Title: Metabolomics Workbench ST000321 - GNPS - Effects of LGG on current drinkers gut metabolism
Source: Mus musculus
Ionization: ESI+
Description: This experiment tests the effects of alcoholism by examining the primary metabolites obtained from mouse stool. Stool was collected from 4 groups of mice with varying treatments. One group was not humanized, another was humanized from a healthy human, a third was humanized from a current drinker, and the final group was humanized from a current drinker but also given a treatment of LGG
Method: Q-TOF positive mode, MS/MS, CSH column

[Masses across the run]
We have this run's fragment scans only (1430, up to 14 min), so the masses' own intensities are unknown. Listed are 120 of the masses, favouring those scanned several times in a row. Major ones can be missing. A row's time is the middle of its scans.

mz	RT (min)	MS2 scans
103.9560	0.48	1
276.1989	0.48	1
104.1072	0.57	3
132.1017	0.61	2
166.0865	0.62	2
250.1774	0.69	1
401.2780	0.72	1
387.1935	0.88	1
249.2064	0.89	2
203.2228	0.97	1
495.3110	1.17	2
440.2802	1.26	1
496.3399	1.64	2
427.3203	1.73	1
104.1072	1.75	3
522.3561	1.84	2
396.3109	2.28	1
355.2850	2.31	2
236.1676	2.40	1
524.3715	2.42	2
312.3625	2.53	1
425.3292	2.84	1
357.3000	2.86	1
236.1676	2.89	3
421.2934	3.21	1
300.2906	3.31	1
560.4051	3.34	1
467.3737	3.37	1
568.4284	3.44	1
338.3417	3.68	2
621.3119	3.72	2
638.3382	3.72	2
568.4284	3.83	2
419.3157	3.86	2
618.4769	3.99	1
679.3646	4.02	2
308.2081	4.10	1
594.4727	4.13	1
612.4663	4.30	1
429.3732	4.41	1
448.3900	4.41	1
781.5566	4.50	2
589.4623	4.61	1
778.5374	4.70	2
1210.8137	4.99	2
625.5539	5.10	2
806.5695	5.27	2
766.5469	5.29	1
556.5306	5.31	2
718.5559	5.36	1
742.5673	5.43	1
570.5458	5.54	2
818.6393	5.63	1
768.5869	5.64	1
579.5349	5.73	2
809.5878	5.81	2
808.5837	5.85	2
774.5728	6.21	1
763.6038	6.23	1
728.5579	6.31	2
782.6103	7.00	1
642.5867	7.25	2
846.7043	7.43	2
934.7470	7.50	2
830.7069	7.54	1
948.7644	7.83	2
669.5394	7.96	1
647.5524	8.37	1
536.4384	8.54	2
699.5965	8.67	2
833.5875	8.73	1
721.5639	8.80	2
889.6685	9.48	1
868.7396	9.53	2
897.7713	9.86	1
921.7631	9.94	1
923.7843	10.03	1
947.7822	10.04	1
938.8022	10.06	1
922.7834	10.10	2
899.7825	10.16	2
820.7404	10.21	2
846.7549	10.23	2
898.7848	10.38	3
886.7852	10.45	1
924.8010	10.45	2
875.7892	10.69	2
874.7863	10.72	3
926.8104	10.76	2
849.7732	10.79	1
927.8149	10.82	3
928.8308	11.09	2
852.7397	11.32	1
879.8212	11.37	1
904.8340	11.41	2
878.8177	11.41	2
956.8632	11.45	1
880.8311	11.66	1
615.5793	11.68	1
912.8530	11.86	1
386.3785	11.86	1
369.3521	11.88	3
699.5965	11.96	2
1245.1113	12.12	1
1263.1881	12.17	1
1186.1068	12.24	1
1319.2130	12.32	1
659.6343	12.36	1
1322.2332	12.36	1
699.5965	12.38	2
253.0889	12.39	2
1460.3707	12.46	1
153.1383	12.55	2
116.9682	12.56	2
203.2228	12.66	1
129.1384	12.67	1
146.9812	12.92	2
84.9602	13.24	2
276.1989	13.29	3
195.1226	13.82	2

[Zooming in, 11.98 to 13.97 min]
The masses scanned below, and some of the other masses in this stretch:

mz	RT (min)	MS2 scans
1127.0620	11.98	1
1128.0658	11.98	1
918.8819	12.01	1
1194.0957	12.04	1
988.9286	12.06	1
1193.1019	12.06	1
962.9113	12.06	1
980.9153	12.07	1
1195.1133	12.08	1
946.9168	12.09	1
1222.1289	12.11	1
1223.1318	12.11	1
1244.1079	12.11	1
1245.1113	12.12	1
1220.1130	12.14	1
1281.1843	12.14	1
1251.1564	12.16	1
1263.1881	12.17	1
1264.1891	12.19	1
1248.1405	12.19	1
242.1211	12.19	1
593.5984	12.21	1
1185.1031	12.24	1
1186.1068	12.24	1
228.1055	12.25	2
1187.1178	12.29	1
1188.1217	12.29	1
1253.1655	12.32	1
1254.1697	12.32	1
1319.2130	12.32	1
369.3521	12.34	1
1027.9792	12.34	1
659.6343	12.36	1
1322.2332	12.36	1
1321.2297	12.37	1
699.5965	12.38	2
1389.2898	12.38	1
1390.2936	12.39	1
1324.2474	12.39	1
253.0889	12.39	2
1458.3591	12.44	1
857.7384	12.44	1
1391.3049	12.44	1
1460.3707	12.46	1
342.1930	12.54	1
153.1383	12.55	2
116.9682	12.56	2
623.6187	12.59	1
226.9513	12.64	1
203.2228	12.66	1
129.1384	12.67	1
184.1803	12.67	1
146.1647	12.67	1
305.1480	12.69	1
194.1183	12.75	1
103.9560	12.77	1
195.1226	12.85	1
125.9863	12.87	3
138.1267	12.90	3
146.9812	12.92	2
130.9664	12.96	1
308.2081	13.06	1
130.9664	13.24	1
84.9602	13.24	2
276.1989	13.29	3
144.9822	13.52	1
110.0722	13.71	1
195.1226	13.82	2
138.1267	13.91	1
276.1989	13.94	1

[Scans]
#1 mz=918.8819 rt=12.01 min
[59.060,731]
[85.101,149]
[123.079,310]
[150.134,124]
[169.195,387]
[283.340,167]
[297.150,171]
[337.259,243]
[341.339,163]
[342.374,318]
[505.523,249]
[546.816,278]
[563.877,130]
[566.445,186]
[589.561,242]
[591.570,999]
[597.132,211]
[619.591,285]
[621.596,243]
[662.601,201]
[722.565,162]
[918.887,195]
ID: Ion formula probably C59H116NO5+. A better scan would help confirm this.

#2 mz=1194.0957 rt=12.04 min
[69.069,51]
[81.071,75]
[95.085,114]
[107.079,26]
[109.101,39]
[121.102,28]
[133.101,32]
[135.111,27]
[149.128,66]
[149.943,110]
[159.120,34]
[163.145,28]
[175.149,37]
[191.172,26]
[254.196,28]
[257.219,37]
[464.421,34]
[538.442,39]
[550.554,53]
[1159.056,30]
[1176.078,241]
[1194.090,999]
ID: Neutral losses: H2O to 1176.078. Low-mass fragments fit 149.128 C6H17N2O2+, 133.101 C10H13+, 109.101 C8H13+, 95.085 C7H11+, 69.069 C5H9+.

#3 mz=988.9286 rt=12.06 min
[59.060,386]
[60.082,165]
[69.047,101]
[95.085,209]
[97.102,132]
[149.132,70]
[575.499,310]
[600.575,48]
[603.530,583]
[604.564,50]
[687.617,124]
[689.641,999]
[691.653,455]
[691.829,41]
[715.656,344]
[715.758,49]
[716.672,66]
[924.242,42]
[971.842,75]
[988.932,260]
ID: Composition C63H122NO6+; not identified further. Likely class: Glycerolipids.
Fragment ions: m/z 95.085 C7H11+; m/z 149.132 C11H17+; m/z 575.499 C37H67O4+; m/z 603.530 C39H71O4+; m/z 604.564 C39H74NO3+; m/z 689.641 C45H85O4+; m/z 715.656 C47H87O4+; m/z 716.672 C43H90NO6+; m/z 988.932 precursor

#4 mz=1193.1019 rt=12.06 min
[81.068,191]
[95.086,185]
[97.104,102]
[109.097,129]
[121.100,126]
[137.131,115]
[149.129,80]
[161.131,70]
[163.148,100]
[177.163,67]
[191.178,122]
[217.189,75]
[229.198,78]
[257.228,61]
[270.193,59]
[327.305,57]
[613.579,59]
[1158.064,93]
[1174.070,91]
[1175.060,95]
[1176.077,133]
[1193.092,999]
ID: Low-mass fragments fit 163.148 C12H19+.

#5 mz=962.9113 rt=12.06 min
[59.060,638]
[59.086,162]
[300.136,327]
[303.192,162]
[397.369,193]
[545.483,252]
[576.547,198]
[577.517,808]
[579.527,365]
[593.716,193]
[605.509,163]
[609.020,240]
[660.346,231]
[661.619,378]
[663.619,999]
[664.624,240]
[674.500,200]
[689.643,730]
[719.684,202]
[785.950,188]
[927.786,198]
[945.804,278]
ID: Composition C61H120NO6+; not identified further.

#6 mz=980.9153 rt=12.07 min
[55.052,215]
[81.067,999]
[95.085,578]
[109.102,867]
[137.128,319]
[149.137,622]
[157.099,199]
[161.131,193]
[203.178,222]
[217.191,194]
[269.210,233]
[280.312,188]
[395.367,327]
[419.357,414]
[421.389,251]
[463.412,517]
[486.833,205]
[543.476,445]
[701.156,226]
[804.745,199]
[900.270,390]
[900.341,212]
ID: Low-mass fragments fit 161.131 C12H17+, 95.085 C7H11+.

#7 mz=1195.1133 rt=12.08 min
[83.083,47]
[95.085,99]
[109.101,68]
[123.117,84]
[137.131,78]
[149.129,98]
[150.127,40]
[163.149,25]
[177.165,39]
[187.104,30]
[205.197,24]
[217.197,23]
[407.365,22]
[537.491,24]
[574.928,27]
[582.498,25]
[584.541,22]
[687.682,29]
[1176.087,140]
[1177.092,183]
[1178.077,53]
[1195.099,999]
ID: Low-mass fragments fit 150.127 C10H16N+, 109.101 C8H13+, 95.085 C7H11+.

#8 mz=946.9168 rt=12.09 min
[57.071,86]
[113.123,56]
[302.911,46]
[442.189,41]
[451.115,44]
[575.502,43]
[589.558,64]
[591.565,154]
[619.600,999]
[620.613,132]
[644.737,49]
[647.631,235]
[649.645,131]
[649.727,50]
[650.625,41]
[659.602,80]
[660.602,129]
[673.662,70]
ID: Likely formula C61H116O5 ([M+NH4]+, ion C61H120NO5+). Likely class: Glycerolipids.
Fragment ions: m/z 57.071 C4H9+; m/z 619.600 C41H79O3+; m/z 647.631 C43H83O3+; m/z 649.645 C43H85O3+; m/z 660.602 C43H80O4+•

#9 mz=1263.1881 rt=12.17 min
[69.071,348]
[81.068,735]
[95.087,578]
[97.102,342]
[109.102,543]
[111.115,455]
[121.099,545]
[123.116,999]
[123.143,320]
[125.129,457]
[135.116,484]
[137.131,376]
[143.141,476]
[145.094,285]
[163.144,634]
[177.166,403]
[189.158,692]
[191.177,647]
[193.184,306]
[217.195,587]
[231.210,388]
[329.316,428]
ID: Low-mass fragments fit 163.144 C7H19N2O2+, 135.116 C10H15+, 123.116 C9H15+.

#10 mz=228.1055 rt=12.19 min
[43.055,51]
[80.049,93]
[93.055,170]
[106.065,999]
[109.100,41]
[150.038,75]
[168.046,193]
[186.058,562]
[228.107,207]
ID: Likely formula C11H17NO2S ([M+H]+, ion C11H18NO2S+).
Structure candidates for C11H17NO2S [M+H]+, most likely first: 0.17 N-(2-propan-2-ylsulfonylethyl)aniline, CC(C)S(=O)(=O)CCNc1ccccc1; 0.83 something else
Fragment ions: m/z 80.049 C5H6N+ (loss of C6H12O2S); m/z 106.065 C7H8N+ (loss of C4H10O2S); m/z 168.046 C8H10NOS+ (loss of C3H8O); m/z 186.058 C8H12NO2S+ (loss of C3H6)

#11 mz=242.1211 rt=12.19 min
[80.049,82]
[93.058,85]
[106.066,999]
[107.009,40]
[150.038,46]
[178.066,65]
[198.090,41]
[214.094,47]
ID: Ion formula probably C12H20NO2S+. A better scan would help confirm this.

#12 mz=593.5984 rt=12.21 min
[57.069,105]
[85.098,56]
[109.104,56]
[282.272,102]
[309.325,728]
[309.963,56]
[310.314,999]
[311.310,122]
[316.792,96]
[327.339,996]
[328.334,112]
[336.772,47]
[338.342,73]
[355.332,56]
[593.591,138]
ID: Composition C38H77N2O2+; not identified further. A better scan would help confirm this.

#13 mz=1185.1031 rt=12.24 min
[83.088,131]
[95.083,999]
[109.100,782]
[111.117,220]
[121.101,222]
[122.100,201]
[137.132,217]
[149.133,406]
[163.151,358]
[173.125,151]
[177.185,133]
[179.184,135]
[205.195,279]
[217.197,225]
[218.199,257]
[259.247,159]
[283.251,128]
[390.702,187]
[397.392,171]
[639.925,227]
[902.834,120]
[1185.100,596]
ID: Low-mass fragments fit 137.132 C10H17+, 121.101 C9H13+, 111.117 C8H15+, 109.100 C8H13+.

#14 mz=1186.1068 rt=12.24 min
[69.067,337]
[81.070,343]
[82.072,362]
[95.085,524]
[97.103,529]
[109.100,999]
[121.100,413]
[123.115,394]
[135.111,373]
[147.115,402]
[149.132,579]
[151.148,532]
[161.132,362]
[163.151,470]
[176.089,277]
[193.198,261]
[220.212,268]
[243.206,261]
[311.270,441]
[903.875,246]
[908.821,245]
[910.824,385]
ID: Low-mass fragments fit 161.132 C12H17+, 151.148 C11H19+, 149.132 C11H17+, 121.100 C9H13+, 95.085 C7H11+, 81.070 C6H9+.

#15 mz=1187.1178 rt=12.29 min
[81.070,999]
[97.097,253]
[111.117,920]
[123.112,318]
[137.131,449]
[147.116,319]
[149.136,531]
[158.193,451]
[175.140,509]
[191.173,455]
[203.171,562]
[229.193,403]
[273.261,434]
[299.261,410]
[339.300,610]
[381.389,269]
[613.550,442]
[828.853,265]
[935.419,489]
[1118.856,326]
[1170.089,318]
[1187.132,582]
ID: Low-mass fragments fit 147.116 C11H15+, 111.117 C8H15+.

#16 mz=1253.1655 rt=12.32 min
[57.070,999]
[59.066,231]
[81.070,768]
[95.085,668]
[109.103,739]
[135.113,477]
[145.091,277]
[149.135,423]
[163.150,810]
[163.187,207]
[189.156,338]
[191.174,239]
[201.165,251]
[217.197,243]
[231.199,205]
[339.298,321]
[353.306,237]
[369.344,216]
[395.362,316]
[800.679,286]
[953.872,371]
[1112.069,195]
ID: Low-mass fragments fit 95.085 C7H11+, 81.070 C6H9+, 57.070 C4H9+.

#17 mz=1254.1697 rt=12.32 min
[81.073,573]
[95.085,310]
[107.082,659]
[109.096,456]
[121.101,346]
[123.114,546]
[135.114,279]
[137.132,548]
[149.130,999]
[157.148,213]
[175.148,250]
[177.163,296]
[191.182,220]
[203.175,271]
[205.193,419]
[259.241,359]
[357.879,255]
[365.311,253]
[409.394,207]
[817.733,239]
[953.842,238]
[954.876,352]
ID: Low-mass fragments fit 137.132 C10H17+, 121.101 C9H13+, 95.085 C7H11+.

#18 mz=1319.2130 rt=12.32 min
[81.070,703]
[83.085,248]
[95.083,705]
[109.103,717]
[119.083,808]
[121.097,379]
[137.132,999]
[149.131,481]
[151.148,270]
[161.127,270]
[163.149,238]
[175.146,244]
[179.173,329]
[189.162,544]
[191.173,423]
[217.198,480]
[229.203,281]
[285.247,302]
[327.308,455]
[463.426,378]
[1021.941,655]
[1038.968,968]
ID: Low-mass fragments fit 161.127 C7H17N2O2+, 137.132 C10H17+, 83.085 C6H11+.

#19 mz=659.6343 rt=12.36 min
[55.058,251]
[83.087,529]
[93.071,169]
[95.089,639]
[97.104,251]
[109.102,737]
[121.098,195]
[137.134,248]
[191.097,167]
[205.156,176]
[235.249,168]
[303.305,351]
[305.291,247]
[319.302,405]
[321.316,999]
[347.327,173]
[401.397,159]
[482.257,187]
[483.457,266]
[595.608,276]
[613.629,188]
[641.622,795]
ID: Ion formula probably C44H83O3+. Some main peaks are unassigned, so the spectrum may be mixed.

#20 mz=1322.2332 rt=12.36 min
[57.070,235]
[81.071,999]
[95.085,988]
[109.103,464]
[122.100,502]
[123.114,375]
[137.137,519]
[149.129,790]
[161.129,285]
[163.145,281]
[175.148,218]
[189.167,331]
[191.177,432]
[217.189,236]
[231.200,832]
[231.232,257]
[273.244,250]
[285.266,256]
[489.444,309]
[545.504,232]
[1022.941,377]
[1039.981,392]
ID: Low-mass fragments fit 95.085 C7H11+.

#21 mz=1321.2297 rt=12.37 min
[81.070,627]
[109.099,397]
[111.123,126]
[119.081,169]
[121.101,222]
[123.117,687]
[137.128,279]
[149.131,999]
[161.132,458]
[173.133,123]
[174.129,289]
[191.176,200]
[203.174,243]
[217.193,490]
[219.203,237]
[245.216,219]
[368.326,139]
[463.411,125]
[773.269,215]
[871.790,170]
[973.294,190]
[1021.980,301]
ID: Low-mass fragments fit 161.132 C12H17+, 121.101 C9H13+, 119.081 C4H11N2O2+, 81.070 C6H9+.

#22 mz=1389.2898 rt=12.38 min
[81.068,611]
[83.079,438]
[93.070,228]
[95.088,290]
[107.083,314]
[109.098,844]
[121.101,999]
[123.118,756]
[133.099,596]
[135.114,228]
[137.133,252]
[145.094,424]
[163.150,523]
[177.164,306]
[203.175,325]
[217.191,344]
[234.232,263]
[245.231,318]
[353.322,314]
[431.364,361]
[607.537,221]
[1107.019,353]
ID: Low-mass fragments fit 121.101 C9H13+, 93.070 C7H9+.

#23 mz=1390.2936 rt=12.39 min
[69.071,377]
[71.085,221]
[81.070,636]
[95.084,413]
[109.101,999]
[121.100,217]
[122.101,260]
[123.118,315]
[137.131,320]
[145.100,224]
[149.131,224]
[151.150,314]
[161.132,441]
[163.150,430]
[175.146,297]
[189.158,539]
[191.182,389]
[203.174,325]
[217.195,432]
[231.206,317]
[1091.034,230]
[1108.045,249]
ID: Low-mass fragments fit 161.132 C12H17+, 145.100 C11H13+, 81.070 C6H9+, 71.085 C5H11+.

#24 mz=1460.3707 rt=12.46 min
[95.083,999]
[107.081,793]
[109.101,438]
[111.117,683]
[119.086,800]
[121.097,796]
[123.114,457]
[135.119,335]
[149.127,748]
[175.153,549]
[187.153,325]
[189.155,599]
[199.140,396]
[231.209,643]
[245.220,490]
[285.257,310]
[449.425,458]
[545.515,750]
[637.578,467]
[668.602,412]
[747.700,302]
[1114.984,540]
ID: Low-mass fragments fit 149.127 C6H17N2O2+, 109.101 C8H13+, 107.081 C3H11N2O2+.

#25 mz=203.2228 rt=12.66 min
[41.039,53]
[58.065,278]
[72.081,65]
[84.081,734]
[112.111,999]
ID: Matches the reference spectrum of Spermine. Formula C10H26N4, ion [M+H]+, structure C(CCCNCCCN)NCCCN. Compound class: Organic nitrogen compounds / Organonitrogen compounds.
Fragment ions: m/z 58.065 C3H8N+ (loss of C7H19N3); m/z 72.081 C4H10N+ (loss of C6H17N3); m/z 84.081 C5H10N+

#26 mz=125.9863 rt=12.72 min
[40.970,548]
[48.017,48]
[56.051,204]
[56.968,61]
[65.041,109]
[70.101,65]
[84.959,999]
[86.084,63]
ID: Reads as inorganic or metal-containing ion.

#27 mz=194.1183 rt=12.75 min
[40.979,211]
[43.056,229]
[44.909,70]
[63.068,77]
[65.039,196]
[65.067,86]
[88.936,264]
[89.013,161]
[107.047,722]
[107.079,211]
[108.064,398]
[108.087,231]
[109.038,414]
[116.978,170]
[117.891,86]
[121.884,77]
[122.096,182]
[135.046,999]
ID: Composition C11H16NO2+; not identified further. A better scan would help confirm this. Some main peaks are unassigned, so the spectrum may be mixed.

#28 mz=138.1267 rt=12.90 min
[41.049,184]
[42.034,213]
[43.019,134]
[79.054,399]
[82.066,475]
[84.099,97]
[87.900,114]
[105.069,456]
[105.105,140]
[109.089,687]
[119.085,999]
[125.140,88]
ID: Low-mass fragments fit 79.054 C6H7+, 42.034 C2H4N+.

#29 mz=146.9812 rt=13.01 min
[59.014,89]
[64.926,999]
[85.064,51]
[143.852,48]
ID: Reads as inorganic or metal-containing ion.

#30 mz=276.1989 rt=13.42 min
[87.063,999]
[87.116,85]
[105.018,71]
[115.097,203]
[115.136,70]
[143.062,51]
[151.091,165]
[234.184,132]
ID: Low-mass fragments fit 87.116 C6H15+.

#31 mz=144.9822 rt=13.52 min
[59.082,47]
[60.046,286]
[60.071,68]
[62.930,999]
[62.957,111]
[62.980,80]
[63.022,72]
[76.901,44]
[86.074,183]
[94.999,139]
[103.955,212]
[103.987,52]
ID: Reads as inorganic or metal-containing ion. A better scan would help confirm this.

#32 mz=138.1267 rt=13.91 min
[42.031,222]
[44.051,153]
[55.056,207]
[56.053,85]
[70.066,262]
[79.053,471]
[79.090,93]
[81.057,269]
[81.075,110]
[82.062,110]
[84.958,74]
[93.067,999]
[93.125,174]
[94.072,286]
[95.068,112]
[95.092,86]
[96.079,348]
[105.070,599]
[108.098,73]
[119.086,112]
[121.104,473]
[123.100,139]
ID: Neutral losses: C3H6 to 96.079, C2H7N to 93.067, C3H9N to 79.053.

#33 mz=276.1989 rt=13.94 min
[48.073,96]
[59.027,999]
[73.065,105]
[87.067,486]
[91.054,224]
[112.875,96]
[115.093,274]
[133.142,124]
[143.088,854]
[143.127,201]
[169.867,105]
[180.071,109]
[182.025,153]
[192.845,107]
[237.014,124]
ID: Low-mass fragments fit 73.065 C4H9O+.

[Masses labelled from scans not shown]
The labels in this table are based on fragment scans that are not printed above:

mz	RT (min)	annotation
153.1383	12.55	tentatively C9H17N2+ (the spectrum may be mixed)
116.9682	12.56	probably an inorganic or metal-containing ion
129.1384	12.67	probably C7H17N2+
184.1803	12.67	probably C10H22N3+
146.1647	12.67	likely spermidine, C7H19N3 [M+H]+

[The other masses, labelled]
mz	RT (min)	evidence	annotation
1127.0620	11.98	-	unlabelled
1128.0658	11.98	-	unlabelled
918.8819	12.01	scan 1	tentatively C59H116NO5+
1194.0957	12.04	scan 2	unlabelled
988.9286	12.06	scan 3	C63H122NO6+
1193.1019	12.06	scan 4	unlabelled
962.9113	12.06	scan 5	probably C61H120NO6+
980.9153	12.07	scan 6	unlabelled
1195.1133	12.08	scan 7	unlabelled
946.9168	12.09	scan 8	probably C61H116O5 [M+NH4]+
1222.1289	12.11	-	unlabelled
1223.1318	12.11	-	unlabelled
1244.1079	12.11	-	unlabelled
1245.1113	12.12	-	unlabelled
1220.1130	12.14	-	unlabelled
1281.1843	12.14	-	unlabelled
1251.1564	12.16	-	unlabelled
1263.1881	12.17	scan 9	unlabelled
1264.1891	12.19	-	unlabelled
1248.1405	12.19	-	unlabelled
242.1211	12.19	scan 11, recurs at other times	tentatively C12H20NO2S+ (perhaps background, or a peak's tail)
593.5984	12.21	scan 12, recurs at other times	probably C38H77N2O2+ (perhaps background, or a peak's tail)
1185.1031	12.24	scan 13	unlabelled
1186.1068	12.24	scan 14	unlabelled
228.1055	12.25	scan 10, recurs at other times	probably C11H17NO2S [M+H]+ (perhaps background, or a peak's tail)
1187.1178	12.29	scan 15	unlabelled
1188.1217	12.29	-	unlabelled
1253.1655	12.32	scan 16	unlabelled
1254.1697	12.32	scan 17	unlabelled
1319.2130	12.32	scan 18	unlabelled
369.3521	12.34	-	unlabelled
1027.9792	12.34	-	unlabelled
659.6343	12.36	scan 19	tentatively C44H83O3+ (the spectrum may be mixed)
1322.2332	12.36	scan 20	unlabelled
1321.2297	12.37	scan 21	unlabelled
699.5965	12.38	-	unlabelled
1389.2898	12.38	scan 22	unlabelled
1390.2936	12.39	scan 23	unlabelled
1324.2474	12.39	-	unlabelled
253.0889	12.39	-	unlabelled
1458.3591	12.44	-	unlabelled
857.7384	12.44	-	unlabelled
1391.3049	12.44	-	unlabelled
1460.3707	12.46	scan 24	unlabelled
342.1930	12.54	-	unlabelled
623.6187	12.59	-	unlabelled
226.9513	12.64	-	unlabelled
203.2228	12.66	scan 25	putatively Spermine, C10H26N4 [M+H]+
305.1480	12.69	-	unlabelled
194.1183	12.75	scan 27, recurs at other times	probably C11H16NO2+ (the spectrum may be mixed) (perhaps background, or a peak's tail)
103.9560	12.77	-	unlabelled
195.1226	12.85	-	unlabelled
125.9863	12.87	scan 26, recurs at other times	probably an inorganic or metal-containing ion (perhaps background, or a peak's tail)
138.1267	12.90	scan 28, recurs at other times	unlabelled (perhaps background, or a peak's tail)
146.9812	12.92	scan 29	probably an inorganic or metal-containing ion
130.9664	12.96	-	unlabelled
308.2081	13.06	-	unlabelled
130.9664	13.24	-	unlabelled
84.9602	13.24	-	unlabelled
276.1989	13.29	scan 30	unlabelled
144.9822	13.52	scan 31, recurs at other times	probably an inorganic or metal-containing ion (perhaps background, or a peak's tail)
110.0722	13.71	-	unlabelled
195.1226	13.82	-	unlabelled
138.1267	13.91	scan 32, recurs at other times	unlabelled (perhaps background, or a peak's tail)
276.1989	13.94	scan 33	unlabelled